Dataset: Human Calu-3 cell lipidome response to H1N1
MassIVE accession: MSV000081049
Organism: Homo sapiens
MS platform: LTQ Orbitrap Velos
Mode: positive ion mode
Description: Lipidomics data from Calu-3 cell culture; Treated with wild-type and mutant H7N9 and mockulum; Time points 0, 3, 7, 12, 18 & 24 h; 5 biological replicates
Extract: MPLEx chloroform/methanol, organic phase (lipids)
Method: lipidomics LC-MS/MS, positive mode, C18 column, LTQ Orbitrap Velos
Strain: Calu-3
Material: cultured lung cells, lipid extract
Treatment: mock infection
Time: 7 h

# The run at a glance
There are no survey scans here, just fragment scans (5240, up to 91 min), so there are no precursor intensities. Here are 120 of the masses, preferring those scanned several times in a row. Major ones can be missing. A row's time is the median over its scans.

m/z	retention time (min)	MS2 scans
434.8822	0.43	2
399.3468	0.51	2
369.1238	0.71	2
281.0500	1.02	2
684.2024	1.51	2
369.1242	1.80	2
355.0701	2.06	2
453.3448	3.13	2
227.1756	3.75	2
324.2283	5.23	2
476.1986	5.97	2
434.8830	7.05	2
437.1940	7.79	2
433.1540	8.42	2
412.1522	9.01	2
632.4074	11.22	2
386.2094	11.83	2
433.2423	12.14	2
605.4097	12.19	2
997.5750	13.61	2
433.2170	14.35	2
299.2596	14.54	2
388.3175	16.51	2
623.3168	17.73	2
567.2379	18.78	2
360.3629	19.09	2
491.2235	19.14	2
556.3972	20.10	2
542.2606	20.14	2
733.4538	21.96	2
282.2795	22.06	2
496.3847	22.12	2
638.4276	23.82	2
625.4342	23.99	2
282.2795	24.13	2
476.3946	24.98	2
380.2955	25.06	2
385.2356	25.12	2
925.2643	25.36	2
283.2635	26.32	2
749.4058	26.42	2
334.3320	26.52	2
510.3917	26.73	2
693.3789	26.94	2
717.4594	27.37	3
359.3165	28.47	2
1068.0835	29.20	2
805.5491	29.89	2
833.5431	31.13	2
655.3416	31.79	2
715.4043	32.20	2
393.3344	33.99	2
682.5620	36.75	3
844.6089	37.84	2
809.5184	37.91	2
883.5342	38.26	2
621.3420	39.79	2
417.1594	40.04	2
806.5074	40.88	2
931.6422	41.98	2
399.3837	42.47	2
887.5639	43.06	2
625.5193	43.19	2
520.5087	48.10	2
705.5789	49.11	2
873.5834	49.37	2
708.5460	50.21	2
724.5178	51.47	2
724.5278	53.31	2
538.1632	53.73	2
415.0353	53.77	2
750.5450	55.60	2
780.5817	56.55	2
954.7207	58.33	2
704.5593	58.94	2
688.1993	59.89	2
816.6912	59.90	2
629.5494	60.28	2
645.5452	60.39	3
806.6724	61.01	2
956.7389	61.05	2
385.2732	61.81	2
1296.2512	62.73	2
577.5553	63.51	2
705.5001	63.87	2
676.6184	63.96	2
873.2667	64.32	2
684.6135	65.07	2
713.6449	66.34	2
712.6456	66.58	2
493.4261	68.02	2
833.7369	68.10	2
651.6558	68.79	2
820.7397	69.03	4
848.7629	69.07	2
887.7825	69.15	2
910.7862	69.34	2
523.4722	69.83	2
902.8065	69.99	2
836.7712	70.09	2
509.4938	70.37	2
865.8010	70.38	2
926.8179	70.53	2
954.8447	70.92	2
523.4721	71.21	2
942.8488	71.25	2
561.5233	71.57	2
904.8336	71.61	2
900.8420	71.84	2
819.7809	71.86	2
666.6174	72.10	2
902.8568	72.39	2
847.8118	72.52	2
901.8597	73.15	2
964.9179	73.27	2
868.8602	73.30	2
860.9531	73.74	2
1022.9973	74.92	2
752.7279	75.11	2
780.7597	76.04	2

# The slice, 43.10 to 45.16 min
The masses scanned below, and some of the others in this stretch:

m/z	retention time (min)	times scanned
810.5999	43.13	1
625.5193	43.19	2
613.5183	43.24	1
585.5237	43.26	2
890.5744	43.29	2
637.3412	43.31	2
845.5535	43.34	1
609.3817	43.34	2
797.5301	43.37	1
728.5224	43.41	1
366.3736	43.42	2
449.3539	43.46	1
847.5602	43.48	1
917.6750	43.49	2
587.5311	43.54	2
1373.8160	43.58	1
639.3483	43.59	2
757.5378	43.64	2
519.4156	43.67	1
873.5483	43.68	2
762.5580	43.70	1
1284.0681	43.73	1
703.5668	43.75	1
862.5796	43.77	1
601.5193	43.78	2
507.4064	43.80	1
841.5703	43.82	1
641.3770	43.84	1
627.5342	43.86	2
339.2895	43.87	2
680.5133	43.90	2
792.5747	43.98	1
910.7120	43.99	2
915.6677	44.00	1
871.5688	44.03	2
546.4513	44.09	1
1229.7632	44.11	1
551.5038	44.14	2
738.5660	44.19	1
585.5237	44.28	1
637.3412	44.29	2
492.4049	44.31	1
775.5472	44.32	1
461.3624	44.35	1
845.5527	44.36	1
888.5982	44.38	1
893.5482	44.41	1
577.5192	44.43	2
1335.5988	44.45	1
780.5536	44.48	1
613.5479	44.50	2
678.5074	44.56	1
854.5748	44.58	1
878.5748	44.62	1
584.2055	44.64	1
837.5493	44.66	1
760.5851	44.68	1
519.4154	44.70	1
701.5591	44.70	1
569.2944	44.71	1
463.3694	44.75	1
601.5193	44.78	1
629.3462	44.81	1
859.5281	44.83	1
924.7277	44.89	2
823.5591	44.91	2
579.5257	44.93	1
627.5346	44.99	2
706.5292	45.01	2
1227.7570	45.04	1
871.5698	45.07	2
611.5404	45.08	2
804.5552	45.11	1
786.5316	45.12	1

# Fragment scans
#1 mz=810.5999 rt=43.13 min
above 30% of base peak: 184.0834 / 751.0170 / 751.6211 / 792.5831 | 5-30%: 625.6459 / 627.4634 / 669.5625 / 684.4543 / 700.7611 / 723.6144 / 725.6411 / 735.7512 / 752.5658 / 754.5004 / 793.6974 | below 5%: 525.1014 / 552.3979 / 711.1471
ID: Tentative composition C46H85NO8P+.

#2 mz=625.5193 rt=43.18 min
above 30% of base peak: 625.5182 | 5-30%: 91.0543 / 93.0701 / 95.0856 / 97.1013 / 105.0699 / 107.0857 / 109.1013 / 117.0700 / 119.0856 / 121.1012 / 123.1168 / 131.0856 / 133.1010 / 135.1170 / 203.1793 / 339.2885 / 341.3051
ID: Ion C41H69O4+, likely [M+H-H2O]+ of C41H70O5; structure open. Estimated probability 0.96. Likely class: Glycerolipids.
Fragment ions:
  91.0543 C7H7+
  93.0701 C7H9+
  95.0856 C7H11+
  97.1013 C7H13+
  105.0699 C8H9+
  107.0857 C8H11+
  109.1013 C8H13+
  117.0700 C9H9+
  119.0856 C9H11+
  121.1012 C9H13+
  123.1168 C9H15+
  131.0856 C10H11+
  133.1010 C10H13+
  135.1170 C10H15+
  203.1793 C15H23+
  339.2885 C21H39O3+
  341.3051 C21H41O3+
  625.5182 C41H69O4+ (precursor)

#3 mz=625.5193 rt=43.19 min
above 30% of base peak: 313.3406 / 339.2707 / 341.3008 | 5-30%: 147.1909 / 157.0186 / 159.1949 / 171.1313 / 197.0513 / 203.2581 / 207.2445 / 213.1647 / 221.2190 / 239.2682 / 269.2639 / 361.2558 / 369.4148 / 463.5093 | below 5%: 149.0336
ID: Ion formula C41H69O4+; adduct and structure open. This scan alone may not settle the call. Much of the strong signal is not assigned to this ion.

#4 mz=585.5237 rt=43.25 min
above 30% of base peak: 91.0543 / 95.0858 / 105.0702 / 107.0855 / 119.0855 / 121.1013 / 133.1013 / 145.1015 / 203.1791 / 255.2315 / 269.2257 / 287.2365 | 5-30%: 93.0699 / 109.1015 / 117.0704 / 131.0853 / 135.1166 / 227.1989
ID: Ion C39H69O3+, likely [M+H]+ of C39H68O3; structure open. Estimated probability 0.72.
Fragment ions:
  91.0543 C7H7+
  93.0699 C7H9+
  95.0858 C7H11+
  105.0702 C8H9+
  107.0855 C8H11+
  109.1015 C8H13+
  117.0704 C9H9+
  119.0855 C9H11+
  121.1013 C9H13+
  131.0853 C10H11+
  133.1013 C10H13+
  135.1166 C10H15+
  145.1015 C11H13+
  203.1791 C15H23+
  255.2315 C16H31O2+
  269.2257 C20H29+
  287.2365 C20H31O+
Candidates for C39H68O3 [M+H]+, with the chance of each:
  nonadecanoyl (5Z,8Z,11Z,14Z)-icosa-5,8,11,14-tetraenoate, CCCCCC=CCC=CCC=CCC=CCCCC(=O)OC(=O)CCCCCCCCCCCCCCCCCC 23%
  CCCCCC=CCC=CCC=CCC=CCCCC(=O)OCC(=O)CCCCCCCCCCCCCCCCC (in silico) 3%
  something else 74%

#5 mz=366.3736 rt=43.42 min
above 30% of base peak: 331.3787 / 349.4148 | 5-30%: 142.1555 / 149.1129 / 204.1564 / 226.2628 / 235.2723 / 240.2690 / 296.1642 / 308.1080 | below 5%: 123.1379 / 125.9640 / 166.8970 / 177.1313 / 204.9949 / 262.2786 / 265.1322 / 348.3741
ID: Ion formula C24H48NO+; adduct and structure open. This scan alone may not settle the call. Much of the strong signal is not assigned to this ion.

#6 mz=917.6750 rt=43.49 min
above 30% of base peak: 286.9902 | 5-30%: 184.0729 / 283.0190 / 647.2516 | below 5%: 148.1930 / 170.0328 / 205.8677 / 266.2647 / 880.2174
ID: Tentatively the lipid PE 48:8 (C53H90NO8P, [M+NH4]+). Estimated probability 0.59.
Fragment ions:
  184.0729 C5H15NO4P+

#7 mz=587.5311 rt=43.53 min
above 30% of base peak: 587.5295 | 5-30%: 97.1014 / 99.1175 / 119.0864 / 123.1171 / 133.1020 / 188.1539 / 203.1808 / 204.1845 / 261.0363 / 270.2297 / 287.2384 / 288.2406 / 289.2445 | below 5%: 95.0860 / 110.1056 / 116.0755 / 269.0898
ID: Tentative composition C39H69O3+. The selected precursor is its M+2 isotope peak.

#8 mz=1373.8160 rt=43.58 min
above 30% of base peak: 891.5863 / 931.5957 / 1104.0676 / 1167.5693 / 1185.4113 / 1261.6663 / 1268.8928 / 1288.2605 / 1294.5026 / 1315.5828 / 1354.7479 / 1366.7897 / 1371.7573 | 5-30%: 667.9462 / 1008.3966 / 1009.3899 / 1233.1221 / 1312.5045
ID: Ion formula C66H121N2O27+; adduct and structure open. This ion alone may not settle the call.

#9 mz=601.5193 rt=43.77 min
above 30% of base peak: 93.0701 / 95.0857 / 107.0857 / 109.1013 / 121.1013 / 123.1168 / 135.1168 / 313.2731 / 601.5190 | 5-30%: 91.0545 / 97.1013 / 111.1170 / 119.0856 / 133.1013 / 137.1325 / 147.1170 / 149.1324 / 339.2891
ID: Ion C39H69O4+, likely [M+H-H2O]+ of C39H70O5; structure open. Estimated probability 0.82.
Fragment ions:
  91.0545 C7H7+
  93.0701 C7H9+
  95.0857 C7H11+
  97.1013 C7H13+
  107.0857 C8H11+
  109.1013 C8H13+
  111.1170 C8H15+
  119.0856 C9H11+
  121.1013 C9H13+
  123.1168 C9H15+
  133.1013 C10H13+
  135.1168 C10H15+
  137.1325 C10H17+
  147.1170 C11H15+
  149.1324 C11H17+
  313.2731 C19H37O3+
  339.2891 C21H39O3+
  601.5190 C39H69O4+ (precursor)

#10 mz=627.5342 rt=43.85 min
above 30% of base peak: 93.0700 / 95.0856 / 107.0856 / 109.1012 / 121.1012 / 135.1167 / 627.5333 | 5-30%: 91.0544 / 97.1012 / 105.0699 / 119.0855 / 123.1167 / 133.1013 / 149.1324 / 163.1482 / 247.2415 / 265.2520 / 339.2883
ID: Ion C41H71O4+, likely [M+H-H2O]+ of C41H72O5; structure open. Estimated probability 0.99. Likely class: Glycerolipids.
Fragment ions:
  91.0544 C7H7+
  93.0700 C7H9+
  95.0856 C7H11+
  97.1012 C7H13+
  105.0699 C8H9+
  107.0856 C8H11+
  109.1012 C8H13+
  119.0855 C9H11+
  121.1012 C9H13+
  123.1167 C9H15+
  133.1013 C10H13+
  135.1167 C10H15+
  149.1324 C11H17+
  163.1482 C12H19+
  247.2415 C18H31+
  265.2520 C18H33O+
  339.2883 C21H39O3+
  627.5333 C41H71O4+ (precursor)

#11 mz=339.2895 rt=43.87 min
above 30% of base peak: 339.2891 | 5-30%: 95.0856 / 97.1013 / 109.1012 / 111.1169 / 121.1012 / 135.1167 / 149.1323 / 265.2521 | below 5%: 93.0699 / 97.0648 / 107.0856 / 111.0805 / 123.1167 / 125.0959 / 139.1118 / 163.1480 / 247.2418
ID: Ion formula C21H39O3+; adduct and structure open. Estimated probability 1.00.
Fragment ions:
  93.0699 C7H9+
  95.0856 C7H11+
  97.0648 C6H9O+
  97.1013 C7H13+
  107.0856 C8H11+
  109.1012 C8H13+
  111.0805 C7H11O+
  111.1169 C8H15+
  121.1012 C9H13+
  123.1167 C9H15+
  125.0959 C8H13O+
  135.1167 C10H15+
  139.1118 C9H15O+
  149.1323 C11H17+ (C10H22O3 lost)
  163.1480 C12H19+ (C9H20O3 lost)
  247.2418 C18H31+ (C3H8O3 lost)
  265.2521 C18H33O+ (C3H6O2 lost)
  339.2891 C21H39O3+ (precursor)

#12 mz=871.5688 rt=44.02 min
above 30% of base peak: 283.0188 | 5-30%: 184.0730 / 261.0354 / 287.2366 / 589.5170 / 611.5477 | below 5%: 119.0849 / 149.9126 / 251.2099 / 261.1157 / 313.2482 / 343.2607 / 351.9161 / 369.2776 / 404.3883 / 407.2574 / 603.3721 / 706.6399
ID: Tentative composition C47H84O12P+. This scan alone may not settle the call.

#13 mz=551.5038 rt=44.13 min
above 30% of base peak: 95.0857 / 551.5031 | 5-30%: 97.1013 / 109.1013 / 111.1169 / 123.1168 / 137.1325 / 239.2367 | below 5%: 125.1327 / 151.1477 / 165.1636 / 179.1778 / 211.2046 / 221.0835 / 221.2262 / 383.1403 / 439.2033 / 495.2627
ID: Ion formula C35H67O4+; adduct and structure open. Estimated probability 1.00. Likely class: Glycerolipids.
Fragment ions:
  95.0857 C7H11+
  97.1013 C7H13+
  109.1013 C8H13+
  111.1169 C8H15+
  123.1168 C9H15+
  125.1327 C9H17+
  137.1325 C10H17+
  151.1477 C11H19+
  165.1636 C12H21+
  221.2262 C16H29+
  239.2367 C16H31O+
  551.5031 C35H67O4+ (precursor)

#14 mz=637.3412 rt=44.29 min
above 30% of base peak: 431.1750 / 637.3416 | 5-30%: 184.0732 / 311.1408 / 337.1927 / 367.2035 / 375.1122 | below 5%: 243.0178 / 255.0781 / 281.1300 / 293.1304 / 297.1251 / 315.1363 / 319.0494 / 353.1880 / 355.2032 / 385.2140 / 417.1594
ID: Ranked ion formulas (unconfirmed): C34H55O7P2+ 0.48.

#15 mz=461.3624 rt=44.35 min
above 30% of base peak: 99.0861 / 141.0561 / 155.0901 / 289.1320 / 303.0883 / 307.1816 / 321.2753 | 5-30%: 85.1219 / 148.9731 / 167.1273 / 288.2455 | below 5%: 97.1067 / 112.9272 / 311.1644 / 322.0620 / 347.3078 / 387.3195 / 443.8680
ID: Tentative composition C29H49O4+. This ion alone may not settle the call. Much of the strong signal is not assigned to this ion.

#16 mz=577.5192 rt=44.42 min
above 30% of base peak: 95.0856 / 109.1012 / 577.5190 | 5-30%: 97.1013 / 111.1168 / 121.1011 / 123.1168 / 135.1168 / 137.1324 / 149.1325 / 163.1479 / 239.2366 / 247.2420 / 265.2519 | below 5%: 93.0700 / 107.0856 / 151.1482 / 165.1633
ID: Ion formula C37H69O4+; adduct and structure open. Estimated probability 1.00. Likely class: Glycerolipids.
Fragment ions:
  93.0700 C7H9+
  95.0856 C7H11+
  97.1013 C7H13+
  107.0856 C8H11+
  109.1012 C8H13+
  111.1168 C8H15+
  121.1011 C9H13+
  123.1168 C9H15+
  135.1168 C10H15+
  137.1324 C10H17+
  149.1325 C11H17+
  151.1482 C11H19+
  163.1479 C12H19+
  165.1633 C12H21+
  239.2366 C16H31O+
  247.2420 C18H31+
  265.2519 C18H33O+
  577.5190 C37H69O4+ (precursor)

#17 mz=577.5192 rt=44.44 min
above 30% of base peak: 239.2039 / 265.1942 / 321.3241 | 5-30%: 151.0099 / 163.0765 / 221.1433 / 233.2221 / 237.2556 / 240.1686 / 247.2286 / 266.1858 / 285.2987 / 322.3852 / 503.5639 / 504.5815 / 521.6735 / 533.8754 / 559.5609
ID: Ion formula C37H69O4+; adduct and structure open. This scan alone may not settle the call.

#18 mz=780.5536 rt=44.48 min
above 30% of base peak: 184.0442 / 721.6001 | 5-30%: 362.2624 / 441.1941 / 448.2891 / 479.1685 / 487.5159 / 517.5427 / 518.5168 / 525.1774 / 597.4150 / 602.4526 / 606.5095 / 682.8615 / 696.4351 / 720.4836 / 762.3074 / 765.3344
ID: Tentative composition C44H79NO8P+.

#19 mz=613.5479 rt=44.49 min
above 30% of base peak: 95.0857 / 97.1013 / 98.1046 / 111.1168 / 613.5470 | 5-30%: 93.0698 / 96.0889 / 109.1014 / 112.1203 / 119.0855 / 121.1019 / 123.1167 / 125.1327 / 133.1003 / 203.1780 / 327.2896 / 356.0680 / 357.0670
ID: By mass alone: 125.1327 C9H17+, 123.1167 C9H15+, 121.1019 C9H13+, 119.0855 C9H11+, 111.1168 C8H15+, 109.1014 C8H13+, 97.1013 C7H13+, 95.0857 C7H11+, 93.0698 C7H9+.

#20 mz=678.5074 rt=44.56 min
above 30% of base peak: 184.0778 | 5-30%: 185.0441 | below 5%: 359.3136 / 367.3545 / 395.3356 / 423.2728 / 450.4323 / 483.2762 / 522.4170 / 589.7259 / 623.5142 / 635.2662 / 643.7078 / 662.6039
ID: Ion formula C36H73NO8P+; adduct and structure open. Much of the strong signal is not assigned to this ion.

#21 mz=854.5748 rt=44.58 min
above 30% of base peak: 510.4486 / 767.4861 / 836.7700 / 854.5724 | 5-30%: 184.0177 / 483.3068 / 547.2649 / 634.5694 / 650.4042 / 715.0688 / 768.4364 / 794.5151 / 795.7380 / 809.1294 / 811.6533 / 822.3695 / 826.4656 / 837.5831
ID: Tentative composition C43H85NO13P+. This ion alone may not settle the call. Much of the strong signal is not assigned to this ion.

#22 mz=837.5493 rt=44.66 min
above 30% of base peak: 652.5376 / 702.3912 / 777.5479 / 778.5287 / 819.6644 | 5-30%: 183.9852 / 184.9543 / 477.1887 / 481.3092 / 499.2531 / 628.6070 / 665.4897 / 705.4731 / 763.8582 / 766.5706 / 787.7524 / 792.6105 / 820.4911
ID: Tentative composition C43H82O13P+. This ion alone may not settle the call.

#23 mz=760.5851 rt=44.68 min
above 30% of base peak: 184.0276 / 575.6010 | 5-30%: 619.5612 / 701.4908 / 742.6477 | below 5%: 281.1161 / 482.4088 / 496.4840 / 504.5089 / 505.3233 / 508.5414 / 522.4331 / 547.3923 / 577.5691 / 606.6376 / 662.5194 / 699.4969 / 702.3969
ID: Probably PE 37:1, C42H82NO8P, as [M+H]+. Estimated probability 0.75.
Fragment ions:
  184.0276 C8H9O3P+•

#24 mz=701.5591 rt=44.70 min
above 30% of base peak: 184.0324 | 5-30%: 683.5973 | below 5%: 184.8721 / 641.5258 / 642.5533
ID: Tentative composition C39H78N2O6P+. This scan alone may not settle the call.

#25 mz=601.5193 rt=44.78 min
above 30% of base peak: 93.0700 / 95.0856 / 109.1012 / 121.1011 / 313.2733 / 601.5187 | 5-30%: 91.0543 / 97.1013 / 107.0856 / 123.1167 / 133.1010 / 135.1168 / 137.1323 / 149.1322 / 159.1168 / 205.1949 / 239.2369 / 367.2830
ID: Tentative composition C39H69O4+.
Fragment ions:
  91.0543 C7H7+
  93.0700 C7H9+
  95.0856 C7H11+
  97.1013 C7H13+
  107.0856 C8H11+
  109.1012 C8H13+
  121.1011 C9H13+
  123.1167 C9H15+
  133.1010 C10H13+
  135.1168 C10H15+
  137.1323 C10H17+
  149.1322 C11H17+
  159.1168 C12H15+
  205.1949 C15H25+
  239.2369 C16H31O+
  313.2733 C19H37O3+
  367.2830 C22H39O4+
  601.5187 C39H69O4+ (precursor)

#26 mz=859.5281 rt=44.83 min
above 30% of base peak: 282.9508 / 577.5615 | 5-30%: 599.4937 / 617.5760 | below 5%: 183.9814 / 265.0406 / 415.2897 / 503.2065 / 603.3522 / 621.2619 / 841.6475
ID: Tentative composition C43H81NaO13P+. This scan alone may not settle the call.

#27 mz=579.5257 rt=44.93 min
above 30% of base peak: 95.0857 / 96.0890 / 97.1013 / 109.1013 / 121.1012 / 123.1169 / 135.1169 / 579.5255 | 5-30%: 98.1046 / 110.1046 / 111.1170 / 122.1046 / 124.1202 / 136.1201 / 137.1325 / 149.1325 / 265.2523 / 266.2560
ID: By mass alone: 149.1325 C11H17+, 137.1325 C10H17+, 135.1169 C10H15+, 123.1169 C9H15+, 121.1012 C9H13+, 111.1170 C8H15+, 109.1013 C8H13+, 97.1013 C7H13+, 95.0857 C7H11+. Ranked ion formulas (unconfirmed): C39H67N2O+ 0.09.

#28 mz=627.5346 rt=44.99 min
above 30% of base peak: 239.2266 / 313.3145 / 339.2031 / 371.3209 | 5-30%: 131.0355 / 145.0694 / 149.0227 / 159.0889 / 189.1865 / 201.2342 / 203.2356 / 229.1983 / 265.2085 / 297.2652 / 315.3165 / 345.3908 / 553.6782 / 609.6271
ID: Ion formula C41H71O4+; adduct and structure open. This scan alone may not settle the call. Much of the strong signal is not assigned to this ion.

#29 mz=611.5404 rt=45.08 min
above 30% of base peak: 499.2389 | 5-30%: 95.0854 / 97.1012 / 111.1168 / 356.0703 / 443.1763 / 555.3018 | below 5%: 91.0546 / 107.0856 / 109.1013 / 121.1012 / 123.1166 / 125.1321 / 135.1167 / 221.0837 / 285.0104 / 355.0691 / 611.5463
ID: By mass alone: 111.1168 C8H15+, 97.1012 C7H13+, 95.0854 C7H11+.

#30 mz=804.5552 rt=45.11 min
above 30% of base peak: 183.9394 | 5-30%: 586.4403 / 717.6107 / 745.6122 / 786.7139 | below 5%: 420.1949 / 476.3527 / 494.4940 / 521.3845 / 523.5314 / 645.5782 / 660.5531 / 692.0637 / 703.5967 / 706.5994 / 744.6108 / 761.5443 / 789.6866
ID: Tentative composition C46H79NO8P+. Estimated probability 0.56.
Fragment ions:
  586.4403 C36H61NO3P+

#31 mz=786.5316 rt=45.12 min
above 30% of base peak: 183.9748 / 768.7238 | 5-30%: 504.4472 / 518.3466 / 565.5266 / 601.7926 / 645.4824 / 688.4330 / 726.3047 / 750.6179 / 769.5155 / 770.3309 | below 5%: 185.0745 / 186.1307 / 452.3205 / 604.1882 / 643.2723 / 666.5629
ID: Tentative composition C42H77NO10P+. This scan alone may not settle the call. Much of the strong signal is not assigned to this ion.

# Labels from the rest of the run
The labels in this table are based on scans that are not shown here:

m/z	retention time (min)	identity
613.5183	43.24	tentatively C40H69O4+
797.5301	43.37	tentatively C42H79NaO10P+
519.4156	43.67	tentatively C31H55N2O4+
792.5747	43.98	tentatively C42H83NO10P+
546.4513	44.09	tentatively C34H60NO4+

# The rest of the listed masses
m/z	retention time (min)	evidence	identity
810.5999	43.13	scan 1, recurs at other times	tentatively C46H85NO8P+ (perhaps background, or a peak's tail)
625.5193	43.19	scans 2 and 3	probably C41H70O5 [M+H-H2O]+
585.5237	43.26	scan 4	probably C39H68O3 [M+H]+
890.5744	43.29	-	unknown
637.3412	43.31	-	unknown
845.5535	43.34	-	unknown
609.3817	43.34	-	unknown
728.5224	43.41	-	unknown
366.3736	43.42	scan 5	probably C24H48NO+ (the spectrum may be mixed)
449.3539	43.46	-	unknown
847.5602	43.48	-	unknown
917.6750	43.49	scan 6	tentatively PE 48:8, C53H90NO8P [M+NH4]+
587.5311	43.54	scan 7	perhaps an isotope peak of C39H69O3+
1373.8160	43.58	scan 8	probably C66H121N2O27+
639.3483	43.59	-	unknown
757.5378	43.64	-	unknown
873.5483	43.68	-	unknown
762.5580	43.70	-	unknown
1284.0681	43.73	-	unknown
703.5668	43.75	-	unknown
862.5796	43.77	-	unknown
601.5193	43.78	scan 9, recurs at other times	probably C39H70O5 [M+H-H2O]+ (perhaps background, or a peak's tail)
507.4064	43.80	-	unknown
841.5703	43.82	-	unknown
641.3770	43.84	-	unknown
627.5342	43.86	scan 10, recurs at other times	probably C41H72O5 [M+H-H2O]+ (perhaps background, or a peak's tail)
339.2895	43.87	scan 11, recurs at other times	C21H39O3+ (perhaps background, or a peak's tail)
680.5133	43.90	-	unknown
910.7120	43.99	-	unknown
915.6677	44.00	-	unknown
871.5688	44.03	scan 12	tentatively C47H84O12P+
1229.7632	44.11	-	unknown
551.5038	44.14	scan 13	C35H67O4+
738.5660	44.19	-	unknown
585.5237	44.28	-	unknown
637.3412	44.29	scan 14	unknown
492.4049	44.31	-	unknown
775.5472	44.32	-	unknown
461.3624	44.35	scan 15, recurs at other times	tentatively C29H49O4+ (the spectrum may be mixed) (perhaps background, or a peak's tail)
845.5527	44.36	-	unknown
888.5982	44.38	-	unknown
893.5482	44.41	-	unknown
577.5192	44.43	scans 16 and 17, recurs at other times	C37H69O4+ (perhaps background, or a peak's tail)
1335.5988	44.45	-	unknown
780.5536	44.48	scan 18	tentatively C44H79NO8P+
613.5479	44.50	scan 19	unknown
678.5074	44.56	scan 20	probably C36H73NO8P+ (the spectrum may be mixed)
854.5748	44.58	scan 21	tentatively C43H85NO13P+ (the spectrum may be mixed)
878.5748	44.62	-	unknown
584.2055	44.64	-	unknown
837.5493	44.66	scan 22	tentatively C43H82O13P+
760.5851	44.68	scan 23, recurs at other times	likely PE 37:1, C42H82NO8P [M+H]+ (perhaps background, or a peak's tail)
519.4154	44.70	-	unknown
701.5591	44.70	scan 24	tentatively C39H78N2O6P+
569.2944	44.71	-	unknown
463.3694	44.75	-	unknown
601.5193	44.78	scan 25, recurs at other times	tentatively C39H69O4+ (perhaps background, or a peak's tail)
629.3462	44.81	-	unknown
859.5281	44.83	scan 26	tentatively C43H81NaO13P+
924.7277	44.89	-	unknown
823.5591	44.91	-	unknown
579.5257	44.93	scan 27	unknown
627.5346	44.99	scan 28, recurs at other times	probably C41H71O4+ (the spectrum may be mixed) (perhaps background, or a peak's tail)
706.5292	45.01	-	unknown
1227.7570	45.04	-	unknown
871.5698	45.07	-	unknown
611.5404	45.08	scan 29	unknown
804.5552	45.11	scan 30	tentatively C46H79NO8P+
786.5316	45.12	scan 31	tentatively C42H77NO10P+ (the spectrum may be mixed)